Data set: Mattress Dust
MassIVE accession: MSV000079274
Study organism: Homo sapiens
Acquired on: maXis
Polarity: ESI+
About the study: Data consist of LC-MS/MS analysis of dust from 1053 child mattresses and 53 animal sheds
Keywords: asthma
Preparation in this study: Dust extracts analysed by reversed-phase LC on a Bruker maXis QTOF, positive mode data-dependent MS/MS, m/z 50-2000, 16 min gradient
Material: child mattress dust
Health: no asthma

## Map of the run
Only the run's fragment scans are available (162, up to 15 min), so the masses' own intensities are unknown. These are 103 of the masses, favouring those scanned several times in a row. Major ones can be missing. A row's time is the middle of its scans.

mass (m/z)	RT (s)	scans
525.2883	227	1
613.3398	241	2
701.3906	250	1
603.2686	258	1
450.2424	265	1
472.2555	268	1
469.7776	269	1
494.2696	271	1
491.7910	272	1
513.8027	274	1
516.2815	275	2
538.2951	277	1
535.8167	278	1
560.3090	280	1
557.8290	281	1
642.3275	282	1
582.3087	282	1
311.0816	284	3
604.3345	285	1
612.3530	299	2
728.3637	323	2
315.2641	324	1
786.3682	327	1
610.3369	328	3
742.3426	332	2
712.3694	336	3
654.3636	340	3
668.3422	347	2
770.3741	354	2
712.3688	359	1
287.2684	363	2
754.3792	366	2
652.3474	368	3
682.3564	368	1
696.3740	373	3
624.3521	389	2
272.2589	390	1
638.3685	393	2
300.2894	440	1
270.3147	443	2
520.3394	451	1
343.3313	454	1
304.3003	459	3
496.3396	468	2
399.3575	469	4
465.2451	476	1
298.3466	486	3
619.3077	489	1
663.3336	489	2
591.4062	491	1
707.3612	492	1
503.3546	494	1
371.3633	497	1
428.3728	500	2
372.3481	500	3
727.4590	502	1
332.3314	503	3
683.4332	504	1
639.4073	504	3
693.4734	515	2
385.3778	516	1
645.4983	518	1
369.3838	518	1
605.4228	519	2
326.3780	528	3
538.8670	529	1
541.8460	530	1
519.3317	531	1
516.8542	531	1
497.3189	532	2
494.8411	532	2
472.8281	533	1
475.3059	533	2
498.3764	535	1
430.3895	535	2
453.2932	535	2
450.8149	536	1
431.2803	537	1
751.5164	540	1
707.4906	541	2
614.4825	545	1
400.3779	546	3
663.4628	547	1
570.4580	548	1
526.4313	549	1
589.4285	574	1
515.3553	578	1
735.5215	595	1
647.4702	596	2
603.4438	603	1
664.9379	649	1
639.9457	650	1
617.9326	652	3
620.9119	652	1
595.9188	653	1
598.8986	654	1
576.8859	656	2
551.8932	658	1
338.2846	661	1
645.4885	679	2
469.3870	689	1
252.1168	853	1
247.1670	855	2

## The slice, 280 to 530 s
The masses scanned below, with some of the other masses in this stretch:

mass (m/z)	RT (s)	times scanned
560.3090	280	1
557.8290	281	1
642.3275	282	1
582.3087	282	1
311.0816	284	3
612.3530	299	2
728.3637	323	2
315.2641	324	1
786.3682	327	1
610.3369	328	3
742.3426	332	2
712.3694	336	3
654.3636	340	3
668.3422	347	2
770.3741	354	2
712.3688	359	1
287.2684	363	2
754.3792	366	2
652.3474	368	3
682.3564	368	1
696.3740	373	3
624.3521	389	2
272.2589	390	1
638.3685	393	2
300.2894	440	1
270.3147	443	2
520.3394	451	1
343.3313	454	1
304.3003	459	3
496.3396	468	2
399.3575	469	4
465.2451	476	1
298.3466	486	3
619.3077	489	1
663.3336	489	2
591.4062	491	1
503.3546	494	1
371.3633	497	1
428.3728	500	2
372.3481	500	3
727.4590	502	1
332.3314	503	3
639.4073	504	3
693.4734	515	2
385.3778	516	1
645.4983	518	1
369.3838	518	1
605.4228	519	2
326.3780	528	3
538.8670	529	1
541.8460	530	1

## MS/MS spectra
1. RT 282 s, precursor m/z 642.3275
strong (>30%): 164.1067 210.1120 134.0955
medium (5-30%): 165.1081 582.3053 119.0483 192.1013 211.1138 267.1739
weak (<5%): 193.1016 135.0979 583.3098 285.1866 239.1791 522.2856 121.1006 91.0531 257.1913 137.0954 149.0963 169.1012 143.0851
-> Likely formula C35H47NO10 ([M+H]+, ion C35H48NO10+).
Peak assignments:
  m/z 582.3053 C33H44NO8+ loss of C2H4O2
  m/z 285.1866 C19H25O2+
  m/z 267.1739 C19H23O+
  m/z 239.1791 C18H23+
  m/z 210.1120 C11H16NO3+
  m/z 193.1016 C15H13+
  m/z 192.1013 C11H14NO2+
  m/z 164.1067 C10H14NO+
  m/z 134.0955 C9H12N+
  m/z 119.0483 C8H7O+
Candidates for C35H47NO10 [M+H]+, with the chance of each:
  Taxine A, CC(=O)OC1CC2C(OC(C)=O)C=C3CC(C)(C(=O)C(O)C(=C1C)C2(C)C)C(O)CC3OC(=O)C(O)C(c1ccccc1)N(C)C, p=0.46
  C=C1C(OC(=O)C(O)C(c2ccccc2)N(C)C)CC(OC(C)=O)C2(C)C1CC1C(O)C(O)C(C)=C(C(=O)C2OC(C)=O)C1(C)C, p=0.24
  other, p=0.30

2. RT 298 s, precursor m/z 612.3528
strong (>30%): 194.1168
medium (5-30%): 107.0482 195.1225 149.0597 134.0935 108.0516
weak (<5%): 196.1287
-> Composition C35H50NO8+; not identified further.
Peak assignments:
  m/z 194.1168 C11H16NO2+
  m/z 149.0597 C9H9O2+
  m/z 107.0482 C7H7O+

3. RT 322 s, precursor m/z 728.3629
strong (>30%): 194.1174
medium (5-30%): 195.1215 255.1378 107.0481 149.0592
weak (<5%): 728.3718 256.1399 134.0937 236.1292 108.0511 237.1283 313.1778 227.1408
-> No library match. Formula candidates: C39H54NO12+, score 0.19.

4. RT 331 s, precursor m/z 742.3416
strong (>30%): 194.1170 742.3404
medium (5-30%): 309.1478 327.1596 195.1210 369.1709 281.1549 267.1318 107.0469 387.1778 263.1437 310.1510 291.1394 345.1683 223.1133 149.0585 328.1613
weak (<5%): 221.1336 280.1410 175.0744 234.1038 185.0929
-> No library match. Formula candidates: C39H52NO13+, score 0.18.

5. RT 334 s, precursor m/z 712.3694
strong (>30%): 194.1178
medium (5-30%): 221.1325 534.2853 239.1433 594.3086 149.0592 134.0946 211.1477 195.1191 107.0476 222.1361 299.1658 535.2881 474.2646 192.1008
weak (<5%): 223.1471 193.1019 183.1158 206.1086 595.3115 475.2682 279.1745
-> Likely formula C39H53NO11 ([M+H]+, ion C39H54NO11+). Class: Prenol lipids.
Peak assignments:
  m/z 594.3086 C34H44NO8+
  m/z 299.1658 C19H23O3+
  m/z 239.1433 C17H19O+
  m/z 223.1471 C17H19+
  m/z 221.1325 C17H17+
  m/z 211.1477 C16H19+
  m/z 194.1178 C11H16NO2+
  m/z 193.1019 C15H13+
  m/z 192.1008 C11H14NO2+
  m/z 149.0592 C9H9O2+
  m/z 134.0946 C9H12N+
  m/z 107.0476 C7H7O+

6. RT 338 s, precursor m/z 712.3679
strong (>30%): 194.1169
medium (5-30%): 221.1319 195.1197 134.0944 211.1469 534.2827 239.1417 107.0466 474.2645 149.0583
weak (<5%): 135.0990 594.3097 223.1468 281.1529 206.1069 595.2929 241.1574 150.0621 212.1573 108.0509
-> Likely formula C39H53NO11 ([M+H]+, ion C39H54NO11+).
Peak assignments:
  m/z 594.3097 C34H44NO8+
  m/z 534.2827 C32H40NO6+
  m/z 281.1529 C19H21O2+
  m/z 239.1417 C17H19O+
  m/z 223.1468 C17H19+
  m/z 221.1319 C17H17+
  m/z 211.1469 C16H19+
  m/z 194.1169 C11H16NO2+
  m/z 149.0583 C9H9O2+

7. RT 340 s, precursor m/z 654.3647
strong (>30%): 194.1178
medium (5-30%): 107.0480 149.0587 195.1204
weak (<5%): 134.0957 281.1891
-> Tentatively C=C1C(OC(=O)CC(c2ccccc2)N(C)C)CCC2(C)C(OC(C)=O)C(O)C3=C(C)C(OC(C)=O)CC(C(OC(C)=O)C12)C3(C)C or a related isomer (C37H51NO9, [M+H]+).
Peak assignments:
  m/z 194.1178 C11H16NO2+
  m/z 149.0587 C9H9O2+
  m/z 107.0480 C7H7O+
Candidates for C37H51NO9 [M+H]+, with the chance of each:
  C=C1C(OC(=O)CC(c2ccccc2)N(C)C)CCC2(C)C(OC(C)=O)C(O)C3=C(C)C(OC(C)=O)CC(C(OC(C)=O)C12)C3(C)C, p=0.06
  C=C1C(OC(=O)CC(c2ccccc2)N(C)C)CCC2(C)C(O)C(OC(C)=O)C3=C(C)C(OC(C)=O)CC(C(OC(C)=O)C12)C3(C)C, p=0.06
  Taxuspine Z, C=C1C(OC(=O)CC(c2ccccc2)N(C)C)CCC2(C)C(OC(C)=O)C(OC(C)=O)C3=C(C)C(OC(C)=O)CC(C(O)C12)C3(C)C, p=0.05
  other, p=0.83

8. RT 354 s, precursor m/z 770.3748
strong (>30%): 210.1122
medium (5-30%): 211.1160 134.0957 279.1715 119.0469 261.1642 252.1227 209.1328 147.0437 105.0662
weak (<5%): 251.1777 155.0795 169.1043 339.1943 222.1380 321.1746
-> Composition C41H56NO13+; not identified further.
Peak assignments:
  m/z 339.1943 C22H27O3+
  m/z 279.1715 C20H23O+
  m/z 261.1642 C20H21+
  m/z 252.1227 C13H18NO4+
  m/z 251.1777 C19H23+
  m/z 210.1122 C11H16NO3+
  m/z 209.1328 C16H17+
  m/z 147.0437 C9H7O2+
  m/z 134.0957 C9H12N+

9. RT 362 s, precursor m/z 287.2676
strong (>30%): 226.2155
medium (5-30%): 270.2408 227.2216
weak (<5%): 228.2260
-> Likely formula C16H34N2O2 ([M+H]+, ion C16H35N2O2+).
Peak assignments:
  m/z 270.2408 C16H32NO2+ loss of NH3
  m/z 226.2155 C14H28NO+ loss of C2H7NO
Candidates for C16H34N2O2 [M+H]+, with the chance of each:
  N-[2-(2-hydroxyethylamino)ethyl]dodecanamide, CCCCCCCCCCCC(=O)NCCNCCO, p=0.47
  N-(2-aminoethyl)-N-(2-hydroxyethyl)dodecanamide, CCCCCCCCCCCC(=O)N(CCN)CCO, p=0.05
  other, p=0.48

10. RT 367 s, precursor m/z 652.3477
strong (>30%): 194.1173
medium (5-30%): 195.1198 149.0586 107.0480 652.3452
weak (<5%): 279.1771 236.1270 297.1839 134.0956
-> Composition C37H50NO9+; not identified further. Class: Prenol lipids.
Peak assignments:
  m/z 652.3452 C37H50NO9+ (precursor)
  m/z 194.1173 C11H16NO2+
  m/z 149.0586 C9H9O2+
  m/z 107.0480 C7H7O+

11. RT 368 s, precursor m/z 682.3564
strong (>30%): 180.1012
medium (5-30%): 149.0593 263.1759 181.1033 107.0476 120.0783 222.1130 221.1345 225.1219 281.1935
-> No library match. Formula candidates: C31H57NO13P+, score 0.11.

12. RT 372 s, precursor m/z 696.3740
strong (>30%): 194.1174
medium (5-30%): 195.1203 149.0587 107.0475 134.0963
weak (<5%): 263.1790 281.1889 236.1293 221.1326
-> Composition C39H54NO10+; not identified further. Class: Prenol lipids.
Peak assignments:
  m/z 263.1790 C20H23+
  m/z 194.1174 C11H16NO2+
  m/z 149.0587 C9H9O2+
  m/z 134.0963 C9H12N+
  m/z 107.0475 C7H7O+

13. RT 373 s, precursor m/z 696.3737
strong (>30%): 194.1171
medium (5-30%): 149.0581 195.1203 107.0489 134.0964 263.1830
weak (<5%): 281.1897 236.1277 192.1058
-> Composition C39H54NO10+; not identified further.
Peak assignments:
  m/z 281.1897 C20H25O+
  m/z 263.1830 C13H27O5+
  m/z 236.1277 C13H18NO3+
  m/z 194.1171 C11H16NO2+
  m/z 149.0581 C9H9O2+
  m/z 134.0964 C9H12N+
  m/z 107.0489 C7H7O+

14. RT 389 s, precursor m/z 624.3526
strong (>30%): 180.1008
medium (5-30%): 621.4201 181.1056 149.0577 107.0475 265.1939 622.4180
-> Likely formula C36H49NO8 ([M+H]+, ion C36H50NO8+).
Peak assignments:
  m/z 265.1939 C20H25+
  m/z 180.1008 C10H14NO2+
  m/z 107.0475 C7H7O+
Candidates for C36H49NO8 [M+H]+, with the chance of each:
  C=C1C(OC(=O)CC(NC)c2ccccc2)CCC2(C)C1CC1CC(OC(C)=O)C(C)=C(C(OC(C)=O)C2OC(C)=O)C1(C)C (in silico), p=0.11
  other, p=0.89

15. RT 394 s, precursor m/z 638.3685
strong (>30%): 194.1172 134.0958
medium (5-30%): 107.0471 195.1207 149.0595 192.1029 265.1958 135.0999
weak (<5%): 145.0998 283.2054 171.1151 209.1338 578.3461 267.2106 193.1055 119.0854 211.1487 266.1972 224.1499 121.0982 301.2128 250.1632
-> Likely formula C37H51NO8 ([M+H]+, ion C37H52NO8+). Class: Prenol lipids.
Peak assignments:
  m/z 265.1958 C20H25+
  m/z 194.1172 C11H16NO2+
  m/z 192.1029 C11H14NO2+
  m/z 149.0595 C9H9O2+
  m/z 134.0958 C9H12N+
Candidates for C37H51NO8 [M+H]+, with the chance of each:
  C=C1C(OC(=O)CC(c2ccccc2)N(C)C)CCC2(C)C1CC1CC(OC(C)=O)C(C)=C(C(OC(C)=O)C2OC(C)=O)C1(C)C, p=0.43
  other, p=0.57

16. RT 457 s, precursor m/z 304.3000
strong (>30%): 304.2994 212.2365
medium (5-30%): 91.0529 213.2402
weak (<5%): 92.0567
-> Benzododecinium, CCCCCCCCCCCC[N+](C)(C)Cc1ccccc1 or a close isomer (C21H38N, [M]+).
Peak assignments:
  m/z 304.2994 C21H38N+ (precursor)
  m/z 212.2365 C14H30N+ loss of C7H8
  m/z 91.0529 C7H7+

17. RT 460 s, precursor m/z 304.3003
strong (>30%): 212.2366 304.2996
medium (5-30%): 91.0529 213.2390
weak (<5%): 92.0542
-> Benzododecinium, CCCCCCCCCCCC[N+](C)(C)Cc1ccccc1 or a close isomer (C21H38N, [M]+).
Peak assignments:
  m/z 304.2996 C21H38N+ (precursor)
  m/z 212.2366 C14H30N+ loss of C7H8
  m/z 91.0529 C7H7+

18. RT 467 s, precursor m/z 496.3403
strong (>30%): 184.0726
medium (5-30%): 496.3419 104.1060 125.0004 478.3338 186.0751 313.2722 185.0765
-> lysophosphatidylcholine; LPC 16:0; C24H50NO7P; [M+H]+.
Peak assignments:
  m/z 496.3419 C24H51NO7P+ (precursor)
  m/z 478.3338 C24H49NO6P+ loss of H2O
  m/z 313.2722 C19H37O3+
  m/z 184.0726 C5H15NO4P+
  m/z 125.0004 C2H6O4P+
  m/z 104.1060 C5H14NO+

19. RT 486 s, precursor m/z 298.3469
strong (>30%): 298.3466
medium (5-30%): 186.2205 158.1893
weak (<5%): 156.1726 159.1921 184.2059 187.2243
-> Composition C20H44N+; not identified further.
Peak assignments:
  m/z 298.3466 C20H44N+ (precursor)
  m/z 186.2205 C12H28N+
  m/z 184.2059 C12H26N+
  m/z 158.1893 C10H24N+

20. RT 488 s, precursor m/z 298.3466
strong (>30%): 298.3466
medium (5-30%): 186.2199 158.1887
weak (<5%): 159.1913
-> Composition C20H44N+; not identified further.
Peak assignments:
  m/z 298.3466 C20H44N+ (precursor)
  m/z 186.2199 C12H28N+
  m/z 158.1887 C10H24N+

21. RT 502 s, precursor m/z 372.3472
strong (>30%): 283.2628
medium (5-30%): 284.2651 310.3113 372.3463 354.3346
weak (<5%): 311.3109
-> Likely formula C22H45NO3 ([M+H]+, ion C22H46NO3+).
Peak assignments:
  m/z 372.3463 C22H46NO3+ (precursor)
  m/z 354.3346 C22H44NO2+ loss of H2O
  m/z 310.3113 C20H40NO+ loss of C2H6O2
  m/z 283.2628 C18H35O2+ loss of C4H11NO
Candidates for C22H46NO3 [M]+, with the chance of each:
  2-hexadecanoyloxyethyl-(2-hydroxyethyl)-dimethylazanium, CCCCCCCCCCCCCCCC(=O)OCC[N+](C)(C)CCO, p=0.11
  other, p=0.89

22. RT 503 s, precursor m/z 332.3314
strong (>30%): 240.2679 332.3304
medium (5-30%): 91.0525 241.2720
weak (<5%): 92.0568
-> Benzyl-dimethyl-tetradecylammonium, CCCCCCCCCCCCCC[N+](C)(C)Cc1ccccc1 or a close isomer (C23H42N, [M]+). Class: Benzene and substituted derivatives.
Peak assignments:
  m/z 332.3304 C23H42N+ (precursor)
  m/z 240.2679 C16H34N+ loss of C7H8
  m/z 91.0525 C7H7+

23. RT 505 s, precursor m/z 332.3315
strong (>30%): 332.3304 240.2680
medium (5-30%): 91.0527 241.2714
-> Benzyl-dimethyl-tetradecylammonium, CCCCCCCCCCCCCC[N+](C)(C)Cc1ccccc1 or a close isomer (C23H42N, [M]+). Class: Benzene and substituted derivatives.
Peak assignments:
  m/z 332.3304 C23H42N+ (precursor)
  m/z 240.2680 C16H34N+ loss of C7H8
  m/z 91.0527 C7H7+

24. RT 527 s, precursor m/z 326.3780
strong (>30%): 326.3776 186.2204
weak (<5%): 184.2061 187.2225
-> Didecyl-dimethylammonium, CCCCCCCCCC[N+](C)(C)CCCCCCCCCC or a close isomer (C22H48N, [M]+). Class: Organonitrogen compounds.
Peak assignments:
  m/z 326.3776 C22H48N+ (precursor)
  m/z 186.2204 C12H28N+
  m/z 184.2061 C12H26N+

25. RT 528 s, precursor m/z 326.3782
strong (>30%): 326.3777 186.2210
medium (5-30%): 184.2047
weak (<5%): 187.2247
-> Didecyl-dimethylammonium, CCCCCCCCCC[N+](C)(C)CCCCCCCCCC or a close isomer (C22H48N, [M]+).
Peak assignments:
  m/z 326.3777 C22H48N+ (precursor)
  m/z 186.2210 C12H28N+
  m/z 184.2047 C12H26N+

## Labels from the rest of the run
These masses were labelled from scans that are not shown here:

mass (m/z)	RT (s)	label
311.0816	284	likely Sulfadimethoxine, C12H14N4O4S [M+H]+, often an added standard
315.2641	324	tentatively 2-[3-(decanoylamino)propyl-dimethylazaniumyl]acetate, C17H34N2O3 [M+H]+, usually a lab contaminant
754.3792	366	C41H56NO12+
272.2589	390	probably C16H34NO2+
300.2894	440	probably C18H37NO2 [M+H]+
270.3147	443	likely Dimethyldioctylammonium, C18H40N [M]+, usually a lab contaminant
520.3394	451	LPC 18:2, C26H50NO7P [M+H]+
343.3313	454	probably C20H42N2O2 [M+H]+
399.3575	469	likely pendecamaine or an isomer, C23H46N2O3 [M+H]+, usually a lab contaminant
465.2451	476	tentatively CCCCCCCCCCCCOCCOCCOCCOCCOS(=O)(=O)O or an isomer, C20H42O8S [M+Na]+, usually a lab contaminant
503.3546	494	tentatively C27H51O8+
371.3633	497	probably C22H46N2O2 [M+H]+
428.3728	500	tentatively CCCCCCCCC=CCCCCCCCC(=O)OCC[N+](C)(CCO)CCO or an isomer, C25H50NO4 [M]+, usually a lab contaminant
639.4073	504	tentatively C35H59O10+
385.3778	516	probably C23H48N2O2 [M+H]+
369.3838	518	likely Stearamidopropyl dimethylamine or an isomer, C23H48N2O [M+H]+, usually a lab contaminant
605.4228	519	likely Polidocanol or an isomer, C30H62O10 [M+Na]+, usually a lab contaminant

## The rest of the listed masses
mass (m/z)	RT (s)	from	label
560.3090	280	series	likely an ethoxylated polymer, one of a series 44.026 Da apart in neutral mass
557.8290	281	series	likely an ethoxylated polymer, one of a series 44.026 Da apart in neutral mass
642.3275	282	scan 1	probably C35H47NO10 [M+H]+
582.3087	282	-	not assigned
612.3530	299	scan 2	C35H50NO8+
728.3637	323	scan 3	not assigned
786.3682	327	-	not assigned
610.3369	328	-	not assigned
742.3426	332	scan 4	not assigned
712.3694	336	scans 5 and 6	probably C39H53NO11 [M+H]+
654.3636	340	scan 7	tentatively C=C1C(OC(=O)CC(c2ccccc2)N(C)C)CCC2(C)C(OC(C)=O)C(O)C3=C(C)C(OC(C)=O)CC(C(OC(C)=O)C12)C3(C)C or an isomer, C37H51NO9 [M+H]+
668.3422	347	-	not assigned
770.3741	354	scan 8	C41H56NO13+
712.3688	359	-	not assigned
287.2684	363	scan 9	probably C16H34N2O2 [M+H]+
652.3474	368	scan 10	C37H50NO9+
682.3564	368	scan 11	not assigned
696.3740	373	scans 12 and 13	C39H54NO10+
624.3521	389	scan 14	probably C36H49NO8 [M+H]+
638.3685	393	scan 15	probably C37H51NO8 [M+H]+
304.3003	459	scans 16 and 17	Benzododecinium or an isomer, C21H38N [M]+, usually a lab contaminant
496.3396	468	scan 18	LPC 16:0, C24H50NO7P [M+H]+
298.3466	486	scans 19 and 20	C20H44N+
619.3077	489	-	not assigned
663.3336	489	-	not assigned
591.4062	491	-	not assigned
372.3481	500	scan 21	probably C22H45NO3 [M+H]+
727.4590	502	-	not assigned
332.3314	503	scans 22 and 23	Benzyl-dimethyl-tetradecylammonium or an isomer, C23H42N [M]+, usually a lab contaminant
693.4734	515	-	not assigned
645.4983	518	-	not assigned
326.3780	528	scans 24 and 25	Didecyl-dimethylammonium or an isomer, C22H48N [M]+, usually a lab contaminant
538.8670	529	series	likely an ethoxylated polymer, one of a series 44.026 Da apart in neutral mass
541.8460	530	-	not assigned